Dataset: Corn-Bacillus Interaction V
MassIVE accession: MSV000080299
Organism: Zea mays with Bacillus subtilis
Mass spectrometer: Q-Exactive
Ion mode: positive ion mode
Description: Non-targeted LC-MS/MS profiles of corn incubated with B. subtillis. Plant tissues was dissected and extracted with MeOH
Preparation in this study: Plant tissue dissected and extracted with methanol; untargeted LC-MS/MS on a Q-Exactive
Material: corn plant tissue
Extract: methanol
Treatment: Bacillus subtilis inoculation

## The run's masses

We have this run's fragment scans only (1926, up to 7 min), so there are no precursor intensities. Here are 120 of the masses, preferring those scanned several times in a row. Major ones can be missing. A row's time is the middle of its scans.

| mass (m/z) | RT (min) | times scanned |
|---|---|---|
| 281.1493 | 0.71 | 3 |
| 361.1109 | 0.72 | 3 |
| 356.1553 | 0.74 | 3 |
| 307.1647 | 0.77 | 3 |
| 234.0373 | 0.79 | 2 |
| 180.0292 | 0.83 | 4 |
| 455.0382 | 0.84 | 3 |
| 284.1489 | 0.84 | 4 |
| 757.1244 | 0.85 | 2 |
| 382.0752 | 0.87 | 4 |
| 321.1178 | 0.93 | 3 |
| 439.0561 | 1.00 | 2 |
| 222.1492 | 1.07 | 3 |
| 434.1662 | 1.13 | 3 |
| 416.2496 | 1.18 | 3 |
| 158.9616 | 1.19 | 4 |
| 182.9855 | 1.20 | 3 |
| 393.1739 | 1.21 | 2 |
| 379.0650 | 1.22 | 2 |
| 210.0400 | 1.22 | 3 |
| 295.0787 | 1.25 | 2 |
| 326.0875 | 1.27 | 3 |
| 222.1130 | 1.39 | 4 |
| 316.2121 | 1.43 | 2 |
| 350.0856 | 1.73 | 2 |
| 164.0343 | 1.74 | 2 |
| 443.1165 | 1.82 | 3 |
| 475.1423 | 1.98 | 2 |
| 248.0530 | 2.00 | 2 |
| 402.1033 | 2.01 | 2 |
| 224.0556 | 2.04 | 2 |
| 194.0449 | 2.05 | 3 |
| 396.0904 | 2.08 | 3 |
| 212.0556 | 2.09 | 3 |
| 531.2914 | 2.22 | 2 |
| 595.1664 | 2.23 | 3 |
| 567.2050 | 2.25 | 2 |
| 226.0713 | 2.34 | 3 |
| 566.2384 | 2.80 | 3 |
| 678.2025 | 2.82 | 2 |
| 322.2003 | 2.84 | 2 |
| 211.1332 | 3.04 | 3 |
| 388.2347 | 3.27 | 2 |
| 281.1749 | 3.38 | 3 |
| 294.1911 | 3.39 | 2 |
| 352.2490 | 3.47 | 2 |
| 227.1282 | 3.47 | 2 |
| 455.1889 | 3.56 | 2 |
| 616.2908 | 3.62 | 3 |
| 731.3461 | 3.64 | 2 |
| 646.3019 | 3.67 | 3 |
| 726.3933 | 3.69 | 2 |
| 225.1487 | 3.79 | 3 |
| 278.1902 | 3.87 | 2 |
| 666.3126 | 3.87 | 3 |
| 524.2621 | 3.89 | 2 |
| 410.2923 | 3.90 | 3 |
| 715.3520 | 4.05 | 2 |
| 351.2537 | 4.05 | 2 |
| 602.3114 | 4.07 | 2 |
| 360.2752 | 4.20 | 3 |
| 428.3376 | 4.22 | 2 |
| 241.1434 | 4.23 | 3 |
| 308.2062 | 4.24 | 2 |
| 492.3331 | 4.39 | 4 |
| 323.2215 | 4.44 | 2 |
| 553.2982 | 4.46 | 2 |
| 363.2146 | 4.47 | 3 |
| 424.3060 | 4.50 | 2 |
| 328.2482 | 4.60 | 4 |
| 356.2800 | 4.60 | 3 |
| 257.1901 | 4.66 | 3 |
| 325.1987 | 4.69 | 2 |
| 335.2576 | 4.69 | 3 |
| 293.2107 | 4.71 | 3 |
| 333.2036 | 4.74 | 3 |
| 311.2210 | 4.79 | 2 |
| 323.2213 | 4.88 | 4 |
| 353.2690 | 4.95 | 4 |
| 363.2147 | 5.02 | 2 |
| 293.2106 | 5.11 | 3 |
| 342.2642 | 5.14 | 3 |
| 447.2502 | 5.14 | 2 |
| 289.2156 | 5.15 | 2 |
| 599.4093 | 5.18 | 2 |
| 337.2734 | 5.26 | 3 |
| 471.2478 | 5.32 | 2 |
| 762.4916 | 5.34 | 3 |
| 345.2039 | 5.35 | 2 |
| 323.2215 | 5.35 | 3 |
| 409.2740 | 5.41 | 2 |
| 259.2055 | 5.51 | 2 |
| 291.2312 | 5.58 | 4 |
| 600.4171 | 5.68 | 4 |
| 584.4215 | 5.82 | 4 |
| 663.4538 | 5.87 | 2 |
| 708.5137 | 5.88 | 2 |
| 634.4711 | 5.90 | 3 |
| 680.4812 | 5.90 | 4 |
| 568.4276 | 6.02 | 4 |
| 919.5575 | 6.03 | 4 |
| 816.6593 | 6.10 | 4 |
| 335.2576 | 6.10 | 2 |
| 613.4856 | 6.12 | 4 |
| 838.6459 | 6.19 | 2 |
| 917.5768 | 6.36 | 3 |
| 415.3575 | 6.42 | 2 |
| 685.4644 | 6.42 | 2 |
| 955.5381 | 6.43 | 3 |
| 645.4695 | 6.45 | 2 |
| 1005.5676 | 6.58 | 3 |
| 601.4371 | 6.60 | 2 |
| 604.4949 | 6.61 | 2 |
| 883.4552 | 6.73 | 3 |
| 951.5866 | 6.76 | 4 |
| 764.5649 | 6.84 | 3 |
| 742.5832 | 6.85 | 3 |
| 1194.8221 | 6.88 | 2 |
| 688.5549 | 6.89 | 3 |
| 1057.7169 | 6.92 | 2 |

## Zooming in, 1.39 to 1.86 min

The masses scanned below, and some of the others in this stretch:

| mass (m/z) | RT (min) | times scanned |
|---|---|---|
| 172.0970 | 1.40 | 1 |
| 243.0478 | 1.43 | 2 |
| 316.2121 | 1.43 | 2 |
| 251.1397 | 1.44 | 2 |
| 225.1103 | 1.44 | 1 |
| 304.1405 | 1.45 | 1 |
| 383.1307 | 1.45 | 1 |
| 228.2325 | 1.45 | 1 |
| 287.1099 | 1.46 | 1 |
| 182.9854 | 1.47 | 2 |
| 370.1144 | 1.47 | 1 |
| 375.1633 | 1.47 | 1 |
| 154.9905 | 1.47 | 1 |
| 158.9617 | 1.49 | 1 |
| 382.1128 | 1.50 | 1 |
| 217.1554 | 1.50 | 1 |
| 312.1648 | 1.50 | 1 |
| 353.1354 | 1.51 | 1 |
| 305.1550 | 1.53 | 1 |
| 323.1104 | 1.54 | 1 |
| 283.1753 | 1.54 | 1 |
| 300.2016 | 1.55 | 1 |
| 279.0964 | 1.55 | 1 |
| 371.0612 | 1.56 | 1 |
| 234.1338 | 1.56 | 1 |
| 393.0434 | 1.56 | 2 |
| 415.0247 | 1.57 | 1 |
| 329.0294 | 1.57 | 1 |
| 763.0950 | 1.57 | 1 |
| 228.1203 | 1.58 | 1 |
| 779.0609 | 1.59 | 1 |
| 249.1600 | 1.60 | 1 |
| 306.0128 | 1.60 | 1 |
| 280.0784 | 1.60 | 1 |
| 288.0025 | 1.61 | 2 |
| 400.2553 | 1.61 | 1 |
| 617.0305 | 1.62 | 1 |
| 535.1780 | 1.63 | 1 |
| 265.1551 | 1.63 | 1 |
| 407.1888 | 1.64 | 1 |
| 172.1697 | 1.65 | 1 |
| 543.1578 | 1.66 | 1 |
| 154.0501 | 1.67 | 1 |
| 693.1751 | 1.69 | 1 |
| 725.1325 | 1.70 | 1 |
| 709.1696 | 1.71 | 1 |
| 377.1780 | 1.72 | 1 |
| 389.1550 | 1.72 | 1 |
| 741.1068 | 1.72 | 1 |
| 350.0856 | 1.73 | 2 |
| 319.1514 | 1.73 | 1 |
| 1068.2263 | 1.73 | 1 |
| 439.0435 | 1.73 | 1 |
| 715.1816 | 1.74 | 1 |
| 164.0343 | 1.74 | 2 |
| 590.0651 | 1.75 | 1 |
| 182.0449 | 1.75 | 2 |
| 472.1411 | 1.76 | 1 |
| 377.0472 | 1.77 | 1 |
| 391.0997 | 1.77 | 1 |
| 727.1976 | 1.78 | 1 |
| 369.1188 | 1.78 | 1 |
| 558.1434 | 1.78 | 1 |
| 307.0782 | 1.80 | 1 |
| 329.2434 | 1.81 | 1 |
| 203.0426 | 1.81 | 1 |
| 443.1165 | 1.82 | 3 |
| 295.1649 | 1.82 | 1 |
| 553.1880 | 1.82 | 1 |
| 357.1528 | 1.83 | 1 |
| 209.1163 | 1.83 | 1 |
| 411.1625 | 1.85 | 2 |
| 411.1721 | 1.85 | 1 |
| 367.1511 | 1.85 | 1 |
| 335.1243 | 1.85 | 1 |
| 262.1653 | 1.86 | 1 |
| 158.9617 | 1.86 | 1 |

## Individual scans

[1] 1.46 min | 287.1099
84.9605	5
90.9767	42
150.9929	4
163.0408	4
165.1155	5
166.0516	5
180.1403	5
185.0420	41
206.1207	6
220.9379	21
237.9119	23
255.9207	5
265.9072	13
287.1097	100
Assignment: Tentative composition C11H20NaO7+. This scan alone may not settle the call.

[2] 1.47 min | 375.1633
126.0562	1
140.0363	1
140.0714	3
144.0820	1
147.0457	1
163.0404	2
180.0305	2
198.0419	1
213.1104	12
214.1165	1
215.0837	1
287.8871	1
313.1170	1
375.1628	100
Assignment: Neutral losses: C6H10O5 to 213.1104. Fragments with one fitting formula: 140.0714 C7H10NO2+.

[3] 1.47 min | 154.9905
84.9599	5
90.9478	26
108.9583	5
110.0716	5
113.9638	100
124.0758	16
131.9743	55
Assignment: Likely iron adduct ion: FeC4H7N2O+. (p = 0.92)

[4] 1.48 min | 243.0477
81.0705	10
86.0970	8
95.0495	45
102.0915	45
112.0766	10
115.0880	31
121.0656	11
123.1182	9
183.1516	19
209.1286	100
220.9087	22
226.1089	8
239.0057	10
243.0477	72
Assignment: Tentative composition C8H12NaO7+. This ion alone may not settle the call. Some main peaks are unassigned, so the spectrum may be mixed.

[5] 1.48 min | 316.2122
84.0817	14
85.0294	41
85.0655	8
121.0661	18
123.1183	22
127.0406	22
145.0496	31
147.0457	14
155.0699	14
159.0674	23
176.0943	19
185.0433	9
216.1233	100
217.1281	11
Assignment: Fragments with one fitting formula: 85.0655 C5H9O+, 85.0294 C4H5O2+, 84.0817 C5H10N+.

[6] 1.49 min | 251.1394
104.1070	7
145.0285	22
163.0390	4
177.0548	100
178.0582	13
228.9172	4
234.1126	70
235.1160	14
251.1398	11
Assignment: Tentatively COc1cc(C=CC(=O)NCCCN)ccc1O (C13H18N2O3, [M+H]+). (p = 0.53).
Candidates for C13H18N2O3 [M+H]+, with the chance of each:
COc1cc(C=CC(=O)NCCCN)ccc1O 53%
COc1ccc(C=CC(=O)NCCCN)cc1O (in silico) 5%
none of these 42%

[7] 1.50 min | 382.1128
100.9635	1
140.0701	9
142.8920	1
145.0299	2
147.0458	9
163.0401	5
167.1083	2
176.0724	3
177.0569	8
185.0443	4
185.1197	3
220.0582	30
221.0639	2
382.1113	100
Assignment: Tentative composition C15H21NNaO9+. (p = 0.67)

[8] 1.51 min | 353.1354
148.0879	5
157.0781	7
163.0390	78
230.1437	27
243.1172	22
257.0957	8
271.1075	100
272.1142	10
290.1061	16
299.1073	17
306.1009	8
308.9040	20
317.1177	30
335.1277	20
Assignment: Tentative composition C16H21N2O7+. The call may need more than this one scan. (p = 0.61)

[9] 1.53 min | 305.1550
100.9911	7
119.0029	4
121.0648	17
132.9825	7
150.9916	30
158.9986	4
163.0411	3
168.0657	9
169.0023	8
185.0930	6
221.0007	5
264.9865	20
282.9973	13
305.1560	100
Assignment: Tentative composition C12H26NaO7+. This ion alone may not settle the call.

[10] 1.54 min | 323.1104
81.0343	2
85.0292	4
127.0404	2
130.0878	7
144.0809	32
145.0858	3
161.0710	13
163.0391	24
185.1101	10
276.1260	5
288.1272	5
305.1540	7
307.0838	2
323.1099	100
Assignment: Fragments with one fitting formula: 144.0809 C10H10N+, 85.0292 C4H5O2+, 81.0343 C5H5O+.

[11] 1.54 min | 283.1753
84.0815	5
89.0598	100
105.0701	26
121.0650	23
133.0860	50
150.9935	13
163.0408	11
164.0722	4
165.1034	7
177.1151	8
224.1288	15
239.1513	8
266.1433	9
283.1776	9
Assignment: [M+H]+ of C12H26O7, probably Hexaethylene glycol, OCCOCCOCCOCCOCCOCCO. (p = 0.79).
Candidates for C12H26O7 [M+H]+, with the chance of each:
Hexaethylene glycol, OCCOCCOCCOCCOCCOCCO 79%
none of these 21%

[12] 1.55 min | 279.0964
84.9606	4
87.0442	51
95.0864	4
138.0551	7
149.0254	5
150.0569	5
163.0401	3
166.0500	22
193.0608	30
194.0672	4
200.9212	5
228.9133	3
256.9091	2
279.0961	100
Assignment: Candidate ion formulas, none certain: C13H15N2O5+ 0.13. Fragments with one fitting formula: 95.0864 C7H11+, 87.0442 C4H7O2+.

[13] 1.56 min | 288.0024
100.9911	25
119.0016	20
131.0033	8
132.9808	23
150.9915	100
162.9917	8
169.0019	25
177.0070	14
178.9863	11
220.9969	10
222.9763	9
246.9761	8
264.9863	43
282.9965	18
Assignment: Likely calcium adduct ion: CaC9H9N2O5Na+. (p = 0.73)

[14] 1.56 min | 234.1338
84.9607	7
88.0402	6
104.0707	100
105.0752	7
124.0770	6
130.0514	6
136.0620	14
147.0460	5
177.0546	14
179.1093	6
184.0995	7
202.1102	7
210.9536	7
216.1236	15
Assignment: Ion C10H20NO5+, likely [M+H]+ of C10H19NO5; structure open. (p = 0.74).
Candidates for C10H19NO5 [M+H]+, with the chance of each:
Methyl pantothenate, COC(=O)CCNC(=O)C(O)C(C)(C)CO 43%
Hopantenic acid, CC(C)(CO)C(O)C(=O)NCCCC(=O)O 11%
none of these 46%

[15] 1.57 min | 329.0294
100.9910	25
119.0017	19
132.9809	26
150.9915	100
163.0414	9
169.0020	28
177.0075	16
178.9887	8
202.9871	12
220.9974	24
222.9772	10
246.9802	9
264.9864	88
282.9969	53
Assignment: Likely calcium adduct ion: CaC10H13N2O8+. (p = 0.66)

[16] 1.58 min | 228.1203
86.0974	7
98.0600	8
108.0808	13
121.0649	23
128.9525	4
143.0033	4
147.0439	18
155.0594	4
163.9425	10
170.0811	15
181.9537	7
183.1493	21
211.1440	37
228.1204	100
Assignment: Fragments with one fitting formula: 86.0974 C5H12N+.

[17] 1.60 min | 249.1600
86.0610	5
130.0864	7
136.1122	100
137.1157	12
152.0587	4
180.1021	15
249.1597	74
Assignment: Candidate ion formulas, none certain: C14H21N2O2+ 0.57. If right, neutral C14H20N2O2, [M+H]+. Fragments with one fitting formula: 136.1122 C9H14N+, 86.0610 C4H8NO+.

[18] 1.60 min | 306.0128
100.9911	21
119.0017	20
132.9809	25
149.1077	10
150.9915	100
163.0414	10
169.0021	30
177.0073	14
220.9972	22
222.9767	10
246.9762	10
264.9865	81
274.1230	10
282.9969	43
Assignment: Likely iron adduct ion: FeC6H15N2O7Na+. (p = 0.83)

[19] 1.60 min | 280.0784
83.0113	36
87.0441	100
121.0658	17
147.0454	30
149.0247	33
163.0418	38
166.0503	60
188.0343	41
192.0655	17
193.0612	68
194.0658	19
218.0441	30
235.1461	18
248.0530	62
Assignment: Neutral losses: CH4O to 248.0530. Fragments with one fitting formula: 121.0658 C8H9O+, 87.0441 C4H7O2+.

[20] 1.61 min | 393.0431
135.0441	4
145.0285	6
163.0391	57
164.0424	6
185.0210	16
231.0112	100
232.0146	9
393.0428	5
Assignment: Tentatively 2-O-Caffeoylhydroxycitric acid, O=C(O)CC(O)(C(=O)O)C(OC(=O)C=Cc1ccc(O)c(O)c1)C(=O)O (C15H14O11, [M+Na]+). (p = 0.59).
Candidates for C15H14O11 [M+Na]+, with the chance of each:
2-O-Caffeoylhydroxycitric acid, O=C(O)CC(O)(C(=O)O)C(OC(=O)C=Cc1ccc(O)c(O)c1)C(=O)O 59%
none of these 41%

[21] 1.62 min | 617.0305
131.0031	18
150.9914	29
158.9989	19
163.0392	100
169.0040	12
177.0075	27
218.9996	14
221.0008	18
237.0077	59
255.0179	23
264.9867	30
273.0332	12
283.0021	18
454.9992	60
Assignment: Candidate ion formulas, none certain: C24H19NaO16P+ 0.10.

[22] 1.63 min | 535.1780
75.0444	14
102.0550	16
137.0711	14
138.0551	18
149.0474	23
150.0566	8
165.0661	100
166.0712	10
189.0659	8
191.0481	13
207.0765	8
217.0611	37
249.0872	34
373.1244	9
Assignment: Fragments with one fitting formula: 102.0550 C4H8NO2+, 75.0444 C3H7O2+.

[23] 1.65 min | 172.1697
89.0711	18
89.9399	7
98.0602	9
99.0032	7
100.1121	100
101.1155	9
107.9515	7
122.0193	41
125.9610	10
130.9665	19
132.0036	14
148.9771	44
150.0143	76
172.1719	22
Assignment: Ion C10H22NO+, likely [M+H]+ of C10H21NO; structure open. Some main peaks are unassigned, so the spectrum may be mixed.

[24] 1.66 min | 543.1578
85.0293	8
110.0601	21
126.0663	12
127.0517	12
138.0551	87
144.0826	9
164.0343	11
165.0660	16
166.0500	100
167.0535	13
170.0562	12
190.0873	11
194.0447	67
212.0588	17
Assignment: Fragments with one fitting formula: 85.0293 C4H5O2+.

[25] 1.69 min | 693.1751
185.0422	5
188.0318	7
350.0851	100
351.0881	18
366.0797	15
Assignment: Not annotated.

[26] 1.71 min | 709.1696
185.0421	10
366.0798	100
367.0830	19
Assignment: Tentative composition C28H34N2NaO18+. (p = 0.80)

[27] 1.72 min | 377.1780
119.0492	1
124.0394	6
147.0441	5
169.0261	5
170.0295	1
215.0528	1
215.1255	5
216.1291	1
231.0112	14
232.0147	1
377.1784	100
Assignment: Fragments: 215.1255 C9H20NaO4+, 147.0441 C9H7O2+. Tentative composition C15H30NaO9+.

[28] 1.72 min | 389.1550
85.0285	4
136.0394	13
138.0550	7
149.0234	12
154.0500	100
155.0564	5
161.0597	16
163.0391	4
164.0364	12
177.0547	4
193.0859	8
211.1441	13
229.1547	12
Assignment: Candidate ion formulas, none certain: C16H25N2O9+ 0.38.

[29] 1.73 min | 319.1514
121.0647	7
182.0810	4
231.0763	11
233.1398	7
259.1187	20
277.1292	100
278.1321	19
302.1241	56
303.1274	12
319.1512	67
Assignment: Fragment formulas: 302.1241 C14H16N5O3+, 277.1292 C13H17N4O3+, 259.1187 C13H15N4O2+, 233.1398 C12H17N4O+, 231.0763 C12H11N2O3+, 121.0647 C8H9O+. Tentative composition C14H19N6O3+. (p = 0.77)

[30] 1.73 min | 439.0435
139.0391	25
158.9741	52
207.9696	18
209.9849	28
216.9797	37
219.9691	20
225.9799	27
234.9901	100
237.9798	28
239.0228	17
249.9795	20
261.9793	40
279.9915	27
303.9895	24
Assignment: Likely inorganic or metal-containing ion. (p = 0.80)

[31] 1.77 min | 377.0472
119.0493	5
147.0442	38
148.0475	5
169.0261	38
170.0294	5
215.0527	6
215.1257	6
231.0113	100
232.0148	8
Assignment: Tentatively O=C(O)CC(O)(C(=O)O)C(OC(=O)C=Cc1ccc(O)cc1)C(=O)O (C15H14O10, [M+Na]+). (p = 0.61).
Candidates for C15H14O10 [M+Na]+, with the chance of each:
O=C(O)CC(O)(C(=O)O)C(OC(=O)C=Cc1ccc(O)cc1)C(=O)O 61%
none of these 39%

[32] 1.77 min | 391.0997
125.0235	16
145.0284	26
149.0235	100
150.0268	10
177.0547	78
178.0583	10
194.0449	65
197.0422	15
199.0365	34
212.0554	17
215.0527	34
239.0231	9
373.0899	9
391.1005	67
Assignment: Assigned ions: 177.0547 C10H9O3+, 149.0235 C8H5O3+. Likely 3-O-Feruloylquinic acid, COc1cc(C=CC(=O)OC2CC(O)(C(=O)O)CC(O)C2O)ccc1O or a close isomer (C17H20O9, [M+Na]+). (p = 0.80).
Candidates for C17H20O9 [M+Na]+, with the chance of each:
3-O-Feruloylquinic acid, COc1cc(C=CC(=O)OC2CC(O)(C(=O)O)CC(O)C2O)ccc1O 35%
4-Feruloylquinic acid, COc1cc(C=CC(=O)OC2C(O)CC(O)(C(=O)O)CC2O)ccc1O 26%
COc1ccc(C=CC(=O)OC2C(O)CC(O)(C(=O)O)CC2O)cc1O 4%
none of these 35%

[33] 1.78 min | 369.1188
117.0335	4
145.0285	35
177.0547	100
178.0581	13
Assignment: Comes out with scan 32, and together they fit one molecule, C17H20O9, as [M+Na]+ there and [M+H]+ here. From this scan alone: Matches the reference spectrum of 4-Feruloylquinic acid. Formula C17H20O9, ion [M+H]+, structure COc1cc(C=CC(=O)OC2C(O)CC(O)(C(=O)O)CC2O)ccc1O. The spectrum does not separate it from Methyl chlorogenate (COC(=O)C1(O)CC(O)C(O)C(OC(=O)C=Cc2ccc(O)c(O)c2)C1).

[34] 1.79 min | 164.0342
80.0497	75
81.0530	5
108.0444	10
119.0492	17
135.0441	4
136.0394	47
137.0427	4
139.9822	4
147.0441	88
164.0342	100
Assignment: Assigned ions: 136.0394 C7H6NO2+, 80.0497 C5H6N+. Tentative composition C8H6NO3+. (p = 0.78)

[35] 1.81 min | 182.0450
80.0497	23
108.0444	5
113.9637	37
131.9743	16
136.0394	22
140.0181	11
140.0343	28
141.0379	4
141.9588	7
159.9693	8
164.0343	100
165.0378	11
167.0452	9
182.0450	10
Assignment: Assigned ions: 164.0343 C8H6NO3+, 140.0343 C6H6NO3+, 136.0394 C7H6NO2+, 108.0444 C6H6NO+, 80.0497 C5H6N+. Likely DIBOA, O=C1C(O)Oc2ccccc2N1O or a close isomer (C8H7NO4, [M+H]+). (p = 0.72).
Candidates for C8H7NO4 [M+H]+, with the chance of each:
DIBOA, O=C1C(O)Oc2ccccc2N1O 36%
O=C1Nc2ccc(O)cc2OC1O 4%
none of these 60%

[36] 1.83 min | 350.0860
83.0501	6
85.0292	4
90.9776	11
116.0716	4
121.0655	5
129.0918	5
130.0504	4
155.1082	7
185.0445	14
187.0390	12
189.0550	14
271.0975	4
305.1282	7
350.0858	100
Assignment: Tentatively Cc1cc(=O)oc2cc(OCC(=O)NC(CC(=O)O)C(=O)O)ccc12 (C16H15NO8, [M+H]+). (p = 0.56).
Candidates for C16H15NO8 [M+H]+, with the chance of each:
Cc1cc(=O)oc2cc(OCC(=O)NC(CC(=O)O)C(=O)O)ccc12 56%
none of these 44%

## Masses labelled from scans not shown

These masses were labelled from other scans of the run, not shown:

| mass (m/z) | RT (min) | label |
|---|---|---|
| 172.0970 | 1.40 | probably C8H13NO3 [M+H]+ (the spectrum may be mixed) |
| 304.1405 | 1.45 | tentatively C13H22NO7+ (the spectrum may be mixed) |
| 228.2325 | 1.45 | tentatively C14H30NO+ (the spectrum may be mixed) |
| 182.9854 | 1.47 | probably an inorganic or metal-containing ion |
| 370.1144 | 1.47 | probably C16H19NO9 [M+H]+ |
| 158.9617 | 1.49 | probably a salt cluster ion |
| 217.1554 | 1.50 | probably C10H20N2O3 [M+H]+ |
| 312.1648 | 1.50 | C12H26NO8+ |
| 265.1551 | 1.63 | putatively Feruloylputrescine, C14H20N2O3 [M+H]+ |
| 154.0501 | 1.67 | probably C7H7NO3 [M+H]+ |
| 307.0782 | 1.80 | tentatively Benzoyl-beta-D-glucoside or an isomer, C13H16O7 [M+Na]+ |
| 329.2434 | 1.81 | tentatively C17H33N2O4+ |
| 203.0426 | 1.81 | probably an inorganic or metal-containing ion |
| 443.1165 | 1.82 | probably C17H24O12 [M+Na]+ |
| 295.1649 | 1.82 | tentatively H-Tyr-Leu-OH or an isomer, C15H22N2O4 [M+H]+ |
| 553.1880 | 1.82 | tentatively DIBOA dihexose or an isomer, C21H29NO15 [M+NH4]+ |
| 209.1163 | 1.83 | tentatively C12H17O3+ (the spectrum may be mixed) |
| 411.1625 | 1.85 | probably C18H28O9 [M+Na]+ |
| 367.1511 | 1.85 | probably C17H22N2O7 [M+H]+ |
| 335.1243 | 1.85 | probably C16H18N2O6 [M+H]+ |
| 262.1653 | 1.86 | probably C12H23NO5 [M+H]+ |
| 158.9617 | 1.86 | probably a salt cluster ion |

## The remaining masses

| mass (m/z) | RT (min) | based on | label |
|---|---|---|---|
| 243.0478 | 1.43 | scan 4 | tentatively C8H12NaO7+ (the spectrum may be mixed) |
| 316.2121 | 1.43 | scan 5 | unknown |
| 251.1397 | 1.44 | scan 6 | tentatively COc1cc(C=CC(=O)NCCCN)ccc1O, C13H18N2O3 [M+H]+ |
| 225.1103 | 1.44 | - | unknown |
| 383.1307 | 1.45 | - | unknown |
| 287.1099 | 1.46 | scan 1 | tentatively C11H20NaO7+ |
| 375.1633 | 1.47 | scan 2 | unknown |
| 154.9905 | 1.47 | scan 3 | probably an iron adduct ion |
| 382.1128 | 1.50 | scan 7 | tentatively C15H21NNaO9+ |
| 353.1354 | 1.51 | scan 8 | tentatively C16H21N2O7+ |
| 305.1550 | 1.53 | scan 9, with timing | probably [M+Na]+ of the molecule that gives 283.1753 (likely Hexaethylene glycol), usually a lab contaminant |
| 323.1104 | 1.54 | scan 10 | unknown |
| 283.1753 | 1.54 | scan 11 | likely Hexaethylene glycol, C12H26O7 [M+H]+, usually a lab contaminant |
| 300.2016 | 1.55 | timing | probably [M+NH4]+ of the molecule that gives 283.1753 (likely Hexaethylene glycol), usually a lab contaminant |
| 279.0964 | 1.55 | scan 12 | unknown |
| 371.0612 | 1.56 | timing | probably [M+H]+ of the molecule that gives 393.0434 (tentatively 2-O-Caffeoylhydroxycitric acid) |
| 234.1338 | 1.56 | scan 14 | probably C10H19NO5 [M+H]+ |
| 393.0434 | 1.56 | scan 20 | tentatively 2-O-Caffeoylhydroxycitric acid, C15H14O11 [M+Na]+ |
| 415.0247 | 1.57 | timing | probably [M+2Na-H]+ of the molecule that gives 393.0434 (tentatively 2-O-Caffeoylhydroxycitric acid) |
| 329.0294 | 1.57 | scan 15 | probably a calcium adduct ion |
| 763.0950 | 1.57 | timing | probably [2M+Na]+ of the molecule that gives 393.0434 (tentatively 2-O-Caffeoylhydroxycitric acid) |
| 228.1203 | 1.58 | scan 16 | unknown |
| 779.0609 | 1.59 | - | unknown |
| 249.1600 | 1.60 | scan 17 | unknown |
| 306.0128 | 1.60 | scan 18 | probably an iron adduct ion |
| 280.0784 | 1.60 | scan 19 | unknown |
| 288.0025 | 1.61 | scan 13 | probably a calcium adduct ion |
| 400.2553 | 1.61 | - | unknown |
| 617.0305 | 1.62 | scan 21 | unknown |
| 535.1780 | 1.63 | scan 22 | unknown |
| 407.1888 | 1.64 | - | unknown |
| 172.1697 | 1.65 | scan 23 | probably C10H21NO [M+H]+ (the spectrum may be mixed) |
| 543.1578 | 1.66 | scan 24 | unknown |
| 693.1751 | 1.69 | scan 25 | unknown |
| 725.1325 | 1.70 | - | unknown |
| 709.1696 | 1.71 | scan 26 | tentatively C28H34N2NaO18+ |
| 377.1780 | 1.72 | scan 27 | tentatively C15H30NaO9+ |
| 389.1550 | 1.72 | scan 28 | unknown |
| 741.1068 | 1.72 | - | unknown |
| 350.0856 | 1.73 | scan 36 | tentatively Cc1cc(=O)oc2cc(OCC(=O)NC(CC(=O)O)C(=O)O)ccc12, C16H15NO8 [M+H]+ |
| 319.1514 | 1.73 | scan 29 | tentatively C14H19N6O3+ |
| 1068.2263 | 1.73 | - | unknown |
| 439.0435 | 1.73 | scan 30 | probably an inorganic or metal-containing ion |
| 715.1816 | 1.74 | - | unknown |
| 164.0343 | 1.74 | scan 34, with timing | probably [M+H-H2O]+ of the molecule that gives 182.0449 (likely DIBOA or an isomer) |
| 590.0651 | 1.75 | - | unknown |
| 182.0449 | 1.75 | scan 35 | likely DIBOA or an isomer, C8H7NO4 [M+H]+ |
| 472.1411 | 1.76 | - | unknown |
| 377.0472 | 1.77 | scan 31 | tentatively O=C(O)CC(O)(C(=O)O)C(OC(=O)C=Cc1ccc(O)cc1)C(=O)O, C15H14O10 [M+Na]+ |
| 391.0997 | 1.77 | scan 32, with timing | likely 3-O-Feruloylquinic acid or an isomer, C17H20O9 [M+Na]+, though it may just be [M+Na]+ of the molecule that gives 369.1188 (putatively 4-Feruloylquinic acid or an isomer) |
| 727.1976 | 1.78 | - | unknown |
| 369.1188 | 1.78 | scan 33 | putatively 4-Feruloylquinic acid or an isomer, C17H20O9 [M+H]+ |
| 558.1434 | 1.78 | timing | probably [M+Na]+ of the molecule that gives 553.1880 (tentatively DIBOA dihexose or an isomer) |
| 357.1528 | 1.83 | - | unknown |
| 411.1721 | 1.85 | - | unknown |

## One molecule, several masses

- At 1.54 min, 3 masses probably come from one molecule, likely Hexaethylene glycol (C12H26O7), usually a lab contaminant: 283.1753 [M+H]+, 305.1550 [M+Na]+ and 300.2016 [M+NH4]+.
- At 1.56 min, 4 masses probably come from one molecule, tentatively 2-O-Caffeoylhydroxycitric acid (C15H14O11): 393.0434 [M+Na]+, 371.0612 [M+H]+, 415.0247 [M+2Na-H]+ and 763.0950 [2M+Na]+.
- At 1.75 min, 2 masses probably come from one molecule, likely DIBOA or an isomer (C8H7NO4): 182.0449 [M+H]+ and 164.0343 [M+H-H2O]+.
- At 1.82 min, 2 masses probably come from one molecule, tentatively DIBOA dihexose or an isomer (C21H29NO15): 553.1880 [M+NH4]+ and 558.1434 [M+Na]+.